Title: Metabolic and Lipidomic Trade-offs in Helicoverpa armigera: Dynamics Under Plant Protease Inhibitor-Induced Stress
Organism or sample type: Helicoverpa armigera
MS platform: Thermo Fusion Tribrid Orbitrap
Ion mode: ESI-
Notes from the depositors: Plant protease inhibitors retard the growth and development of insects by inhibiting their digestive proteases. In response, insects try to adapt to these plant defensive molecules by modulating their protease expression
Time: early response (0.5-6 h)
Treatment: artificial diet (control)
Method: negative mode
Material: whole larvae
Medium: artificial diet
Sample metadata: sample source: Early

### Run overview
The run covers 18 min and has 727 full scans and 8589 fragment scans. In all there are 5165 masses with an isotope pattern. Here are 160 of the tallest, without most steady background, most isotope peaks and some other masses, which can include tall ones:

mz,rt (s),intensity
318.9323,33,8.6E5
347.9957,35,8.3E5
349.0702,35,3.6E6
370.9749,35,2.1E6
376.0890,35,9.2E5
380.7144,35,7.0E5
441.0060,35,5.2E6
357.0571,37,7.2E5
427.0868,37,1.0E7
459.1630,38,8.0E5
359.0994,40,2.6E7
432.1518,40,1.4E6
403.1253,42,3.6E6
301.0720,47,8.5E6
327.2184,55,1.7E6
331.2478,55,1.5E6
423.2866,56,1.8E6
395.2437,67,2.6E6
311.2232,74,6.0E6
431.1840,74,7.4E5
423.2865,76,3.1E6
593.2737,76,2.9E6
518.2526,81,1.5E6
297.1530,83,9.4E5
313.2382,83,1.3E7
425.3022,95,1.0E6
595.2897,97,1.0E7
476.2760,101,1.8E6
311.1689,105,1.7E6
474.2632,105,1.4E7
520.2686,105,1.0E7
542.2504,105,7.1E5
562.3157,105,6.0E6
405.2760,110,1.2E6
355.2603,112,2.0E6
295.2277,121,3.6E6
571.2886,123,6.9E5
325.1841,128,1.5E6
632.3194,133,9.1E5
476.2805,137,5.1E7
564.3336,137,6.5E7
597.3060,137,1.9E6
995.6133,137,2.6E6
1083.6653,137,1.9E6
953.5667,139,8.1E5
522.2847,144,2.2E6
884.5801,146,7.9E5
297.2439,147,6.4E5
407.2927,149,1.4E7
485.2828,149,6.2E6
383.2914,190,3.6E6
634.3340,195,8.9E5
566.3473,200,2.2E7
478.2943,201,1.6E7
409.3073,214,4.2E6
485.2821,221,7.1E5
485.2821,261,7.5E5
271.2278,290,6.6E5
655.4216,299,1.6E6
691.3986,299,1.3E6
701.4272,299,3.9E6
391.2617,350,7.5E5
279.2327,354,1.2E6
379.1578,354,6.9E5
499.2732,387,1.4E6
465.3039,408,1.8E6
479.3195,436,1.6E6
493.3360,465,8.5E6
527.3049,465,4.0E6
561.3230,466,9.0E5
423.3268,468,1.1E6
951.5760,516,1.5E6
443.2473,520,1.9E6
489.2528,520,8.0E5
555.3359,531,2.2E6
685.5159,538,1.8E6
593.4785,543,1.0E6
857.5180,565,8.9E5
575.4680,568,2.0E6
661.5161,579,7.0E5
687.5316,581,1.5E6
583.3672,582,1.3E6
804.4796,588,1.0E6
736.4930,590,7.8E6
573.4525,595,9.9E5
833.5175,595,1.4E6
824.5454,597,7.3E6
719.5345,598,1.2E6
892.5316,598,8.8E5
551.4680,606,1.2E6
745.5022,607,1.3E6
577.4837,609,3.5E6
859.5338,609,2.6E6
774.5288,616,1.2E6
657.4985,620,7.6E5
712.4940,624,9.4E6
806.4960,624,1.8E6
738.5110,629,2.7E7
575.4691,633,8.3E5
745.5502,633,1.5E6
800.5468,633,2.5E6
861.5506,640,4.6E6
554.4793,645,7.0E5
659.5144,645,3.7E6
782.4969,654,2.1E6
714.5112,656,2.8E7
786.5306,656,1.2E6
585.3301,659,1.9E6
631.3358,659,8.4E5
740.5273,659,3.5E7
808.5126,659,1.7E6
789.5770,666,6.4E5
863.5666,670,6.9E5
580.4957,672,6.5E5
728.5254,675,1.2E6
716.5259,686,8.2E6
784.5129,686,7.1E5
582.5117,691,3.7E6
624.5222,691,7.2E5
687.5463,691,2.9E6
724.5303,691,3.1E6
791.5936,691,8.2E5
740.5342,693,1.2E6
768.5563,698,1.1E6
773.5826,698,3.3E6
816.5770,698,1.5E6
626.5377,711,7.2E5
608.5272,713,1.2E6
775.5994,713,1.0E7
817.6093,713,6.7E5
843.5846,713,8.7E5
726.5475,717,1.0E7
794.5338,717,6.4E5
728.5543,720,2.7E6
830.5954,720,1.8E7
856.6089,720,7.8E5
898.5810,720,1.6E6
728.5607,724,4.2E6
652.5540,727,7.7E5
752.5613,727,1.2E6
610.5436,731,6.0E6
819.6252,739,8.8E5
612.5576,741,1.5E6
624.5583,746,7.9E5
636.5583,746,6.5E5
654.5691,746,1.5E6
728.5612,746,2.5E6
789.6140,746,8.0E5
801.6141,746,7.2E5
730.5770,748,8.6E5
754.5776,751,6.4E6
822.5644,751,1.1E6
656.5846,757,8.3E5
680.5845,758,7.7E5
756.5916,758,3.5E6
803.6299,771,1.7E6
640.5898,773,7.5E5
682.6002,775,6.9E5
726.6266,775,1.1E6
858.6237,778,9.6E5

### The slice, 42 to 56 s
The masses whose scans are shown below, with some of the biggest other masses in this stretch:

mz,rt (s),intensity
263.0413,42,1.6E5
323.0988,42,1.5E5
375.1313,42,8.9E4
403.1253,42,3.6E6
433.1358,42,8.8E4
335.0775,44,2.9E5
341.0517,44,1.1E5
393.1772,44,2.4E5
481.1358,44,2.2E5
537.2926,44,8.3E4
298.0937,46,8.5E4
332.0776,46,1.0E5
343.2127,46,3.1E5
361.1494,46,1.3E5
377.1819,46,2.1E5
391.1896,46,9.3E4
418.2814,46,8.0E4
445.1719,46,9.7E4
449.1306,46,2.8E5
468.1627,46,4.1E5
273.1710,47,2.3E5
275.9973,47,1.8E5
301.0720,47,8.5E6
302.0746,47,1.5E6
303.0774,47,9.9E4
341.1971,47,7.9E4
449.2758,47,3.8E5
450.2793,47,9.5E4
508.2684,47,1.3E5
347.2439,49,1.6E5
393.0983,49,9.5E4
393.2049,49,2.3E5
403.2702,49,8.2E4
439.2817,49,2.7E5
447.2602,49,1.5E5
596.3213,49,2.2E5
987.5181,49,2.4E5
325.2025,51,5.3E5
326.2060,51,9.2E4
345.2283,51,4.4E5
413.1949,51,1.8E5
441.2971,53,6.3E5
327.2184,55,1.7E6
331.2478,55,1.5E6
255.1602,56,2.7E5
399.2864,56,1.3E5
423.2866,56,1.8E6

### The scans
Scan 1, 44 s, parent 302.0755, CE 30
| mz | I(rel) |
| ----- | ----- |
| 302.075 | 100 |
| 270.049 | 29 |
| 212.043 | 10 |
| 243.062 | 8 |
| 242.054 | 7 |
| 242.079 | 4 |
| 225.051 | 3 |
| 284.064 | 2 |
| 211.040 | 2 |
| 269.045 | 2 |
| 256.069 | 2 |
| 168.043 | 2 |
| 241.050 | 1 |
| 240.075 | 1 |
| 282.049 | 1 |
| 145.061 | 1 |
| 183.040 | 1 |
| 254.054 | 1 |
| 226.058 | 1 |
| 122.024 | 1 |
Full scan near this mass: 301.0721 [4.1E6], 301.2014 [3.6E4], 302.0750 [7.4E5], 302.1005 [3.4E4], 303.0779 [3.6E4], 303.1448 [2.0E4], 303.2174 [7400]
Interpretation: Ion formula C16H13O6-; adduct and structure open. What was isolated is the M+1 isotope of that ion.

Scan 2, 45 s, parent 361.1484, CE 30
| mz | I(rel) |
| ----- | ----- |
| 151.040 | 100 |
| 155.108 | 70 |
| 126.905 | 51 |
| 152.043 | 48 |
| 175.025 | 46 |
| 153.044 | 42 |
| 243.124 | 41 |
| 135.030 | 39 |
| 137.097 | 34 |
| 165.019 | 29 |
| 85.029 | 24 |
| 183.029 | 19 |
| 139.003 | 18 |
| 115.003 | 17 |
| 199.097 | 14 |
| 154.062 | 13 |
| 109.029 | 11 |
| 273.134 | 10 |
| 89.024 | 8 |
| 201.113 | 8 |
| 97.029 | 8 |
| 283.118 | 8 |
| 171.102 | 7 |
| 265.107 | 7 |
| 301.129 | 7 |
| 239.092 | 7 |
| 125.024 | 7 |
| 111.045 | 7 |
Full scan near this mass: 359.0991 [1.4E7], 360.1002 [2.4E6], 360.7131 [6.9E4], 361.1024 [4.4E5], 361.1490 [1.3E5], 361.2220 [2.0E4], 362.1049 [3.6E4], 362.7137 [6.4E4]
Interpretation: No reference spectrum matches. No confident formula. The spectrum may be mixed.

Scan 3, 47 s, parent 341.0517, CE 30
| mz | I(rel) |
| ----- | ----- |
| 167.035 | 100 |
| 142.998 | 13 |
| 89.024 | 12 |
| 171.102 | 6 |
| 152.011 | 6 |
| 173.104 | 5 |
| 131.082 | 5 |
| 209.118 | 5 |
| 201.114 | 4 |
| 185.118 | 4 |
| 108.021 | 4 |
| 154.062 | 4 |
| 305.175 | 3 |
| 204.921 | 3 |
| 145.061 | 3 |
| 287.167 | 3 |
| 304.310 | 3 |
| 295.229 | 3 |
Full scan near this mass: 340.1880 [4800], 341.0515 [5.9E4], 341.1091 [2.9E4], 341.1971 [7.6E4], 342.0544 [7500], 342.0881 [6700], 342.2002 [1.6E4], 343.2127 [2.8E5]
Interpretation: Fragment formulas: 167.035 C8H7O4-, 142.998 C5H3O5-, 89.024 C3H5O3-. Likely formula C14H14O10 ([M-H]-, ion C14H13O10-).

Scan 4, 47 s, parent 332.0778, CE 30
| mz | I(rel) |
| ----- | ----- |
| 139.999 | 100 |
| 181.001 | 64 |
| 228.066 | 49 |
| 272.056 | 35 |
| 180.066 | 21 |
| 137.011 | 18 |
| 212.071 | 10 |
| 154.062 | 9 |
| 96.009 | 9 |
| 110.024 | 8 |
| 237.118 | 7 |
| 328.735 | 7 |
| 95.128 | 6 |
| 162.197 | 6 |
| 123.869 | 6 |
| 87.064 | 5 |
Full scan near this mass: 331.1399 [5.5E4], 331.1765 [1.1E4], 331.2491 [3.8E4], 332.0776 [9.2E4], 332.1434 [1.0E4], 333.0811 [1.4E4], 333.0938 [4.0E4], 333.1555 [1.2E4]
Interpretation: Assigned product ions: 272.056 C14H10NO5-, 228.066 C13H10NO3-, 212.071 C13H10NO2-, 180.066 C9H10NO3-. Tentative composition C16H14NO7-.

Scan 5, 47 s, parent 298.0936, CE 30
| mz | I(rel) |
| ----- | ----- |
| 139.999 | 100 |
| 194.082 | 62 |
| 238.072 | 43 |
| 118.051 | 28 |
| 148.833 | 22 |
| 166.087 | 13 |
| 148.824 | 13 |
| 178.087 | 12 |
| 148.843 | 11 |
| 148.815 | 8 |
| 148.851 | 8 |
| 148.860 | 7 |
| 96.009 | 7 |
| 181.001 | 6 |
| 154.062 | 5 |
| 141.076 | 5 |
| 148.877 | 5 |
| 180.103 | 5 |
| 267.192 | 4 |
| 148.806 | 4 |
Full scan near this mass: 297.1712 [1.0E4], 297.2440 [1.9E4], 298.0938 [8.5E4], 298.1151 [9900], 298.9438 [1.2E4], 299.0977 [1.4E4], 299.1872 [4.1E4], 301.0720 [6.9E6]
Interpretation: Peaks explained: 238.072 C11H12NO5-, 194.082 C10H12NO3-, 178.087 C10H12NO2-, 166.087 C9H12NO2-, 118.051 C4H8NO3-, 96.009 C4H2NO2-. Tentative composition C13H16NO7-.

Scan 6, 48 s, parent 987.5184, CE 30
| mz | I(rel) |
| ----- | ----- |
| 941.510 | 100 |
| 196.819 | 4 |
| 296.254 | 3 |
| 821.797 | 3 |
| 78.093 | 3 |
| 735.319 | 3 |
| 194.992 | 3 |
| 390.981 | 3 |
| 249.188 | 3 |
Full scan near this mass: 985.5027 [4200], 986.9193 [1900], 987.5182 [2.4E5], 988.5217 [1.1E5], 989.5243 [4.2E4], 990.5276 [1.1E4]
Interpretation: Ion formula C49H79O20-; adduct and structure open.

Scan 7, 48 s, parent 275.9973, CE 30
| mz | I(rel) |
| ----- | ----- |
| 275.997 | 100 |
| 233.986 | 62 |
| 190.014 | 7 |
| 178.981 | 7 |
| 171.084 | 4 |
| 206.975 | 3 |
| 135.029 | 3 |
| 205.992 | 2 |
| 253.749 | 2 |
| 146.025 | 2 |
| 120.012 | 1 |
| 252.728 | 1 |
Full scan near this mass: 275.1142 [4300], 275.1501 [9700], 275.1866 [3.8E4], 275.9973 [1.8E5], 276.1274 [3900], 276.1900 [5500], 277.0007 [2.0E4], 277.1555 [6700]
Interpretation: Likely formula C12H7NO5S ([M-H]-, ion C12H6NO5S-).

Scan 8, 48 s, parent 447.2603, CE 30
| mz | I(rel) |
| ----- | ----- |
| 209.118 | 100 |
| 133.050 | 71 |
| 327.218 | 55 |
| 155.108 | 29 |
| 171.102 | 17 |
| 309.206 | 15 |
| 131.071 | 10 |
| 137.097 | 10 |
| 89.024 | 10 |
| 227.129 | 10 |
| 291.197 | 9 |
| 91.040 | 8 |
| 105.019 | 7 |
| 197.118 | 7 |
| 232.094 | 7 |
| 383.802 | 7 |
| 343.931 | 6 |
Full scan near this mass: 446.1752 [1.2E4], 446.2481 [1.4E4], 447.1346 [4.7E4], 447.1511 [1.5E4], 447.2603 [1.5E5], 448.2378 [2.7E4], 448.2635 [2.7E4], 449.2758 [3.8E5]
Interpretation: Assigned ions: 209.118 C12H17O3-, 133.050 C5H9O4-. Ion formula C22H39O9-; adduct and structure open. Class: Fatty Acyls.

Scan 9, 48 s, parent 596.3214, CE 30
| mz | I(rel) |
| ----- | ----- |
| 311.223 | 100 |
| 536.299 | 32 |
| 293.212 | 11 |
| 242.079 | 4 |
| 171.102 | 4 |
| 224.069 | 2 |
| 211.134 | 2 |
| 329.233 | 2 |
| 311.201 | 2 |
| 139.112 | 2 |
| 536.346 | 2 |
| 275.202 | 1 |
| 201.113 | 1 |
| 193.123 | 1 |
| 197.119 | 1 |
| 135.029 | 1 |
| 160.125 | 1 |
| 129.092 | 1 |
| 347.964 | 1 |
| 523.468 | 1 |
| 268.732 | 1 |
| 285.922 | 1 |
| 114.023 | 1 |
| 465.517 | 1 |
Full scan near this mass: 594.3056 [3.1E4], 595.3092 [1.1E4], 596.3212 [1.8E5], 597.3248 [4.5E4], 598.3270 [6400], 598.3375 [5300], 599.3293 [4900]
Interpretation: Assigned product ions: 536.299 C25H47NO9P-, 311.223 C18H31O4-. Tentatively the lipid LPC 18:2;O2 (C26H50NO9P, [M+HCOO]-).

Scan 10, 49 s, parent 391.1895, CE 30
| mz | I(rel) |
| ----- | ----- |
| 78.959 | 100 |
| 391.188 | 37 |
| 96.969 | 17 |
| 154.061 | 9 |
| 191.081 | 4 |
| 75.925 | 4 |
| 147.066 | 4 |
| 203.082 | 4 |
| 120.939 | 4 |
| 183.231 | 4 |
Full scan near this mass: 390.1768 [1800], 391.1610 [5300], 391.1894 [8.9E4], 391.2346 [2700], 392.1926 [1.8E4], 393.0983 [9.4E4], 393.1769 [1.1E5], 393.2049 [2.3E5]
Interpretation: Assigned product ions: 96.969 H2O4P-, 78.959 O3P-. Tentative composition C18H32O7P-.

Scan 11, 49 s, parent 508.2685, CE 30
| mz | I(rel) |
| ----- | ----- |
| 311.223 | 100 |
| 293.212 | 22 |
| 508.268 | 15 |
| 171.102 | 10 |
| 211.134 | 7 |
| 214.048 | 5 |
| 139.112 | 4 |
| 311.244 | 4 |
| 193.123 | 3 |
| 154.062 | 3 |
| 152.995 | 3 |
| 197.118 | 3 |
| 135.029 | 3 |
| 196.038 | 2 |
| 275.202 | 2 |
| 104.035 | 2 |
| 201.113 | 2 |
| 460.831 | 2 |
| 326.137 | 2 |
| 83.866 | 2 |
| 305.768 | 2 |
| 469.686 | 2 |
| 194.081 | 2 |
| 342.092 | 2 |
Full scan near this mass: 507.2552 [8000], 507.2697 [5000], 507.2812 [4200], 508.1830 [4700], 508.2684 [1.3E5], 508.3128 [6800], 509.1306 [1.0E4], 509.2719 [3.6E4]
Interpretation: Fragment formulas: 311.223 C18H31O4-, 293.212 C18H29O3-, 171.102 C9H15O3-. Tentatively the lipid LPE 18:2;O2 (C23H44NO9P, [M-H]-).

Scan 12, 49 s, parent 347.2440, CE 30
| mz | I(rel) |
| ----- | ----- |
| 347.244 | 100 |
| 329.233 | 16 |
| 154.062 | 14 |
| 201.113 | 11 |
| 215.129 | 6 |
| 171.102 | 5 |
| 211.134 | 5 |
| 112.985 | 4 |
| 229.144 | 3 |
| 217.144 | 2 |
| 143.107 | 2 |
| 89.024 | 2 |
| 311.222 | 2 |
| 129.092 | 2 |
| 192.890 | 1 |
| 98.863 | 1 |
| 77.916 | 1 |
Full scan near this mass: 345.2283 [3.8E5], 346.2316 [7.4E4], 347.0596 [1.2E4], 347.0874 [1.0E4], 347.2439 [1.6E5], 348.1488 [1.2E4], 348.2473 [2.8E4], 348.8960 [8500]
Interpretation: Assigned product ions: 329.233 C18H33O5-, 215.129 C11H19O4-, 201.113 C10H17O4-. Likely formula C18H36O6 ([M-H]-, ion C18H35O6-). Class: Fatty Acyls.
Structure candidates for C18H36O6 [M-H]-, most likely first:
- 0.49 9,10,12,13-Tetrahydroxyoctadecanoic acid, CCCCCC(O)C(O)CC(O)C(O)CCCCCCCC(=O)O
- 0.06 9,10,11,12-tetrahydroxyoctadecanoic acid, CCCCCCC(O)C(O)C(O)C(O)CCCCCCCC(=O)O
- 0.45 not listed

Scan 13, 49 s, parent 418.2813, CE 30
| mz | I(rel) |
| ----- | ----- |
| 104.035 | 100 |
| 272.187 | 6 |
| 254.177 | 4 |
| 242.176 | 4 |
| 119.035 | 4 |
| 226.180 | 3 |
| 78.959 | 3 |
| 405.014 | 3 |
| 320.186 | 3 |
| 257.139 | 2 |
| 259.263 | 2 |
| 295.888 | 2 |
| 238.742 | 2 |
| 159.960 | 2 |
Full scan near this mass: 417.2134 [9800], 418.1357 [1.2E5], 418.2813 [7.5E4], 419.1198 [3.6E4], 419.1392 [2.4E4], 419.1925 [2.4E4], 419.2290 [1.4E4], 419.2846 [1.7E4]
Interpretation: Assigned ions: 272.187 C14H26NO4-, 254.177 C14H24NO3-, 104.035 C3H6NO3-. Likely formula C20H39NO5 ([M+HCOO]-, ion C21H40NO7-). The spectrum may be mixed.

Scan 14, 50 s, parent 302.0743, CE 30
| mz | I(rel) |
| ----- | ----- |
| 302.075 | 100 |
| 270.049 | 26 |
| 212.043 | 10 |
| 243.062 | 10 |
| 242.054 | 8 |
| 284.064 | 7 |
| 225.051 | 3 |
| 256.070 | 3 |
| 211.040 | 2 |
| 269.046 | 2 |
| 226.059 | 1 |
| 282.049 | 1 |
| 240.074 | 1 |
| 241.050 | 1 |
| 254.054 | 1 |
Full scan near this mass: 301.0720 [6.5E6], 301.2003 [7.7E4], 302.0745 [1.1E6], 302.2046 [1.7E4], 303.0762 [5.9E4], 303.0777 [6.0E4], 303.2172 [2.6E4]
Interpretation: Tentative composition C16H13O6-. What was isolated is the M+1 isotope of that ion.

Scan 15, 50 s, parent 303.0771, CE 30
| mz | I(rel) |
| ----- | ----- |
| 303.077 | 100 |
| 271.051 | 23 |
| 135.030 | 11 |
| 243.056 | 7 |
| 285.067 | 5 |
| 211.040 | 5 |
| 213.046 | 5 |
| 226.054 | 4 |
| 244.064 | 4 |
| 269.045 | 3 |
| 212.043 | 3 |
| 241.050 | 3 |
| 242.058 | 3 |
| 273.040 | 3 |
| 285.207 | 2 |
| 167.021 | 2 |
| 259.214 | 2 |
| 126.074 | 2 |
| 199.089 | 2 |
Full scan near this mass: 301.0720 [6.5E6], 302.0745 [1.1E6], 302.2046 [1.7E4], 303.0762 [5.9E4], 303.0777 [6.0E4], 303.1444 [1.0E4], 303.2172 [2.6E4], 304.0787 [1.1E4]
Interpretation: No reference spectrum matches. Candidate ion formulas, none certain: C10H15N4O5S-, score 0.47. Neutral losses: CH4O to 271.051. The spectrum may be mixed.

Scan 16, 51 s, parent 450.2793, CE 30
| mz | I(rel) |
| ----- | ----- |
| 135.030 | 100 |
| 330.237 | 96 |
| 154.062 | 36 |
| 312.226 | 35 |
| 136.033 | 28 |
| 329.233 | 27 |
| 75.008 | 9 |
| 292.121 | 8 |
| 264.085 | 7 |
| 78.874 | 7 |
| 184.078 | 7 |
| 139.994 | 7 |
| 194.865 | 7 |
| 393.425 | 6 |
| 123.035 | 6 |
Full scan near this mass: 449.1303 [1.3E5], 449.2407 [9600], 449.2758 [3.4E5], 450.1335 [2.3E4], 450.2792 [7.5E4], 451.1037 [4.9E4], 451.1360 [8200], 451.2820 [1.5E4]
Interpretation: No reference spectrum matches. No confident formula.

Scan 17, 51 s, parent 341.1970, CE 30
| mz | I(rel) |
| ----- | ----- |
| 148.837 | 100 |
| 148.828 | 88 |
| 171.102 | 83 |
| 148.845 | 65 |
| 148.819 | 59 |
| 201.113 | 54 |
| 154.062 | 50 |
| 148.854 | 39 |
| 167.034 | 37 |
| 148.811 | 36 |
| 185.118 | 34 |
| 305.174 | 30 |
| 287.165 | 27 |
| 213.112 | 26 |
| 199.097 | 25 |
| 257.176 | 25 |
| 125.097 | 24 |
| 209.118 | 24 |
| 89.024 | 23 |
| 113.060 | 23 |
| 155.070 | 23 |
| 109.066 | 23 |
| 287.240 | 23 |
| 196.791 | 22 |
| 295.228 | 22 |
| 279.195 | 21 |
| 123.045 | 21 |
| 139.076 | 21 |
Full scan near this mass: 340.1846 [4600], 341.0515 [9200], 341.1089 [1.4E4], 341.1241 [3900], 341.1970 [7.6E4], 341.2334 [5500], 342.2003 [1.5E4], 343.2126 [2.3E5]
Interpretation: Assigned ions: 201.113 C10H17O4-, 171.102 C9H15O3-, 167.034 C8H7O4-. Likely formula C18H30O6 ([M-H]-, ion C18H29O6-).

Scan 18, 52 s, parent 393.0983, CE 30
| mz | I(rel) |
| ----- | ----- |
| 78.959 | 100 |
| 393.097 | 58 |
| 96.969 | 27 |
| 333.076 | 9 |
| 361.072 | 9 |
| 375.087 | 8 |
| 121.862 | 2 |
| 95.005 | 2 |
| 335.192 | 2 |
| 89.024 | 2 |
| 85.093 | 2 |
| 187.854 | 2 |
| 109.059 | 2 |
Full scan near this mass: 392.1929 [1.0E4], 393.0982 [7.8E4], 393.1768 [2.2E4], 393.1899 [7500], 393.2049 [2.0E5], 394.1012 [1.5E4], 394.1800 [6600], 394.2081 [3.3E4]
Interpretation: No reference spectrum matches. Candidate ion formulas, none certain: C14H23N2O7P2-, score 0.14. The spectrum may be mixed.

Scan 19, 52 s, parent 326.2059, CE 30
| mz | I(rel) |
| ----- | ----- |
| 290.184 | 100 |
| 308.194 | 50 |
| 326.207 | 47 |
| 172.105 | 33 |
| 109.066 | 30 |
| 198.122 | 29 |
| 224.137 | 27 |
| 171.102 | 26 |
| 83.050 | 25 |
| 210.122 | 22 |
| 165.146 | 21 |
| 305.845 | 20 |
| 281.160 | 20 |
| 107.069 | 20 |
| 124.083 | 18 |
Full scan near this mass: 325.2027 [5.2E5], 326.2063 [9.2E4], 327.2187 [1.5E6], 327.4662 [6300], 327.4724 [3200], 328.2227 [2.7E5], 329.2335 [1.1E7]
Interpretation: Ion formula C18H29O5-; adduct and structure open. What was isolated is the M+1 isotope of that ion.

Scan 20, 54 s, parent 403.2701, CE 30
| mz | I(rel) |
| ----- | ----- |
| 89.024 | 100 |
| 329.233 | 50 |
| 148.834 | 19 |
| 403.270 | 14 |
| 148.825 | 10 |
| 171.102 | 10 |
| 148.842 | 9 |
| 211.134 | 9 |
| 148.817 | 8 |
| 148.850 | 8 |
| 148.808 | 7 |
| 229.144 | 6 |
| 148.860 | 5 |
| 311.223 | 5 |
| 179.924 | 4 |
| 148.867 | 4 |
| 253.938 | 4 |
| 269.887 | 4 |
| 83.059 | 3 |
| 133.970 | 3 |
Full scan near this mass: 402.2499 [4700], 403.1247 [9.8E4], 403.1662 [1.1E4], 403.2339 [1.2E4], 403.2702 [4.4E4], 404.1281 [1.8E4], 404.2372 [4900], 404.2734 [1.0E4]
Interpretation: Ion formula C21H39O7-; adduct and structure open. Class: Fatty Acyls. A better scan would help confirm this. The spectrum may be mixed.

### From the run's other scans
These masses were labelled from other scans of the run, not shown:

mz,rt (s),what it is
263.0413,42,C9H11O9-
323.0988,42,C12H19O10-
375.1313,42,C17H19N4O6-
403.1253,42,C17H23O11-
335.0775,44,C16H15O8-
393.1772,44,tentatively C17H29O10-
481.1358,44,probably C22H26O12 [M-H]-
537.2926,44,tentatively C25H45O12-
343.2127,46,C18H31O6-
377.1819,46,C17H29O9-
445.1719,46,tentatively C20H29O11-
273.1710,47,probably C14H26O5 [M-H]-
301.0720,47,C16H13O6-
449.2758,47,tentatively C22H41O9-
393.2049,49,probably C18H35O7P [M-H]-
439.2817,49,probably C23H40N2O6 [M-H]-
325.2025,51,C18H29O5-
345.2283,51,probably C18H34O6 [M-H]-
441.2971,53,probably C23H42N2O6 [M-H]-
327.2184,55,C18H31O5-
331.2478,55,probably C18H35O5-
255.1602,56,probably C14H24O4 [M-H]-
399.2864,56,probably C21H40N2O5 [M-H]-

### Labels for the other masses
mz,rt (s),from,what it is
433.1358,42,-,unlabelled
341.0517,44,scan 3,probably C14H14O10 [M-H]-
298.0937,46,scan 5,tentatively C13H16NO7-
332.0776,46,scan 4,tentatively C16H14NO7-
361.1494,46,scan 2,unlabelled
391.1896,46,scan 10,tentatively C18H32O7P-
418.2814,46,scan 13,probably C20H39NO5 [M+HCOO]- (the spectrum may be mixed)
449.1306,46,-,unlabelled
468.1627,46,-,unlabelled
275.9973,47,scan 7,probably C12H7NO5S [M-H]-
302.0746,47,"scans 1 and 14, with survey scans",probably an isotope peak of 301.0720
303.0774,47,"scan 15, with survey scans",probably an isotope peak of 301.0720
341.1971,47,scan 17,probably C18H30O6 [M-H]-
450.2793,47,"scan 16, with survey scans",probably an isotope peak of 449.2758
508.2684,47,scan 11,"tentatively LPE 18:2;O2, C23H44NO9P [M-H]-"
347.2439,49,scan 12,probably C18H36O6 [M-H]-
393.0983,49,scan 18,unlabelled
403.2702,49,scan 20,probably C21H39O7- (the spectrum may be mixed)
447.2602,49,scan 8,C22H39O9-
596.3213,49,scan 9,"tentatively LPC 18:2;O2, C26H50NO9P [M+HCOO]-"
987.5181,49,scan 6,C49H79O20-
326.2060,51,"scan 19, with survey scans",probably an isotope peak of 325.2025
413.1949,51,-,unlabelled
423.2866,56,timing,probably [M-H-H2O]- of the molecule that gives 441.2971 (C23H42N2O6)

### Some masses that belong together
- At 53 s, 2 masses probably come from one molecule, C23H42N2O6: 441.2971 [M-H]- and 423.2866 [M-H-H2O]-.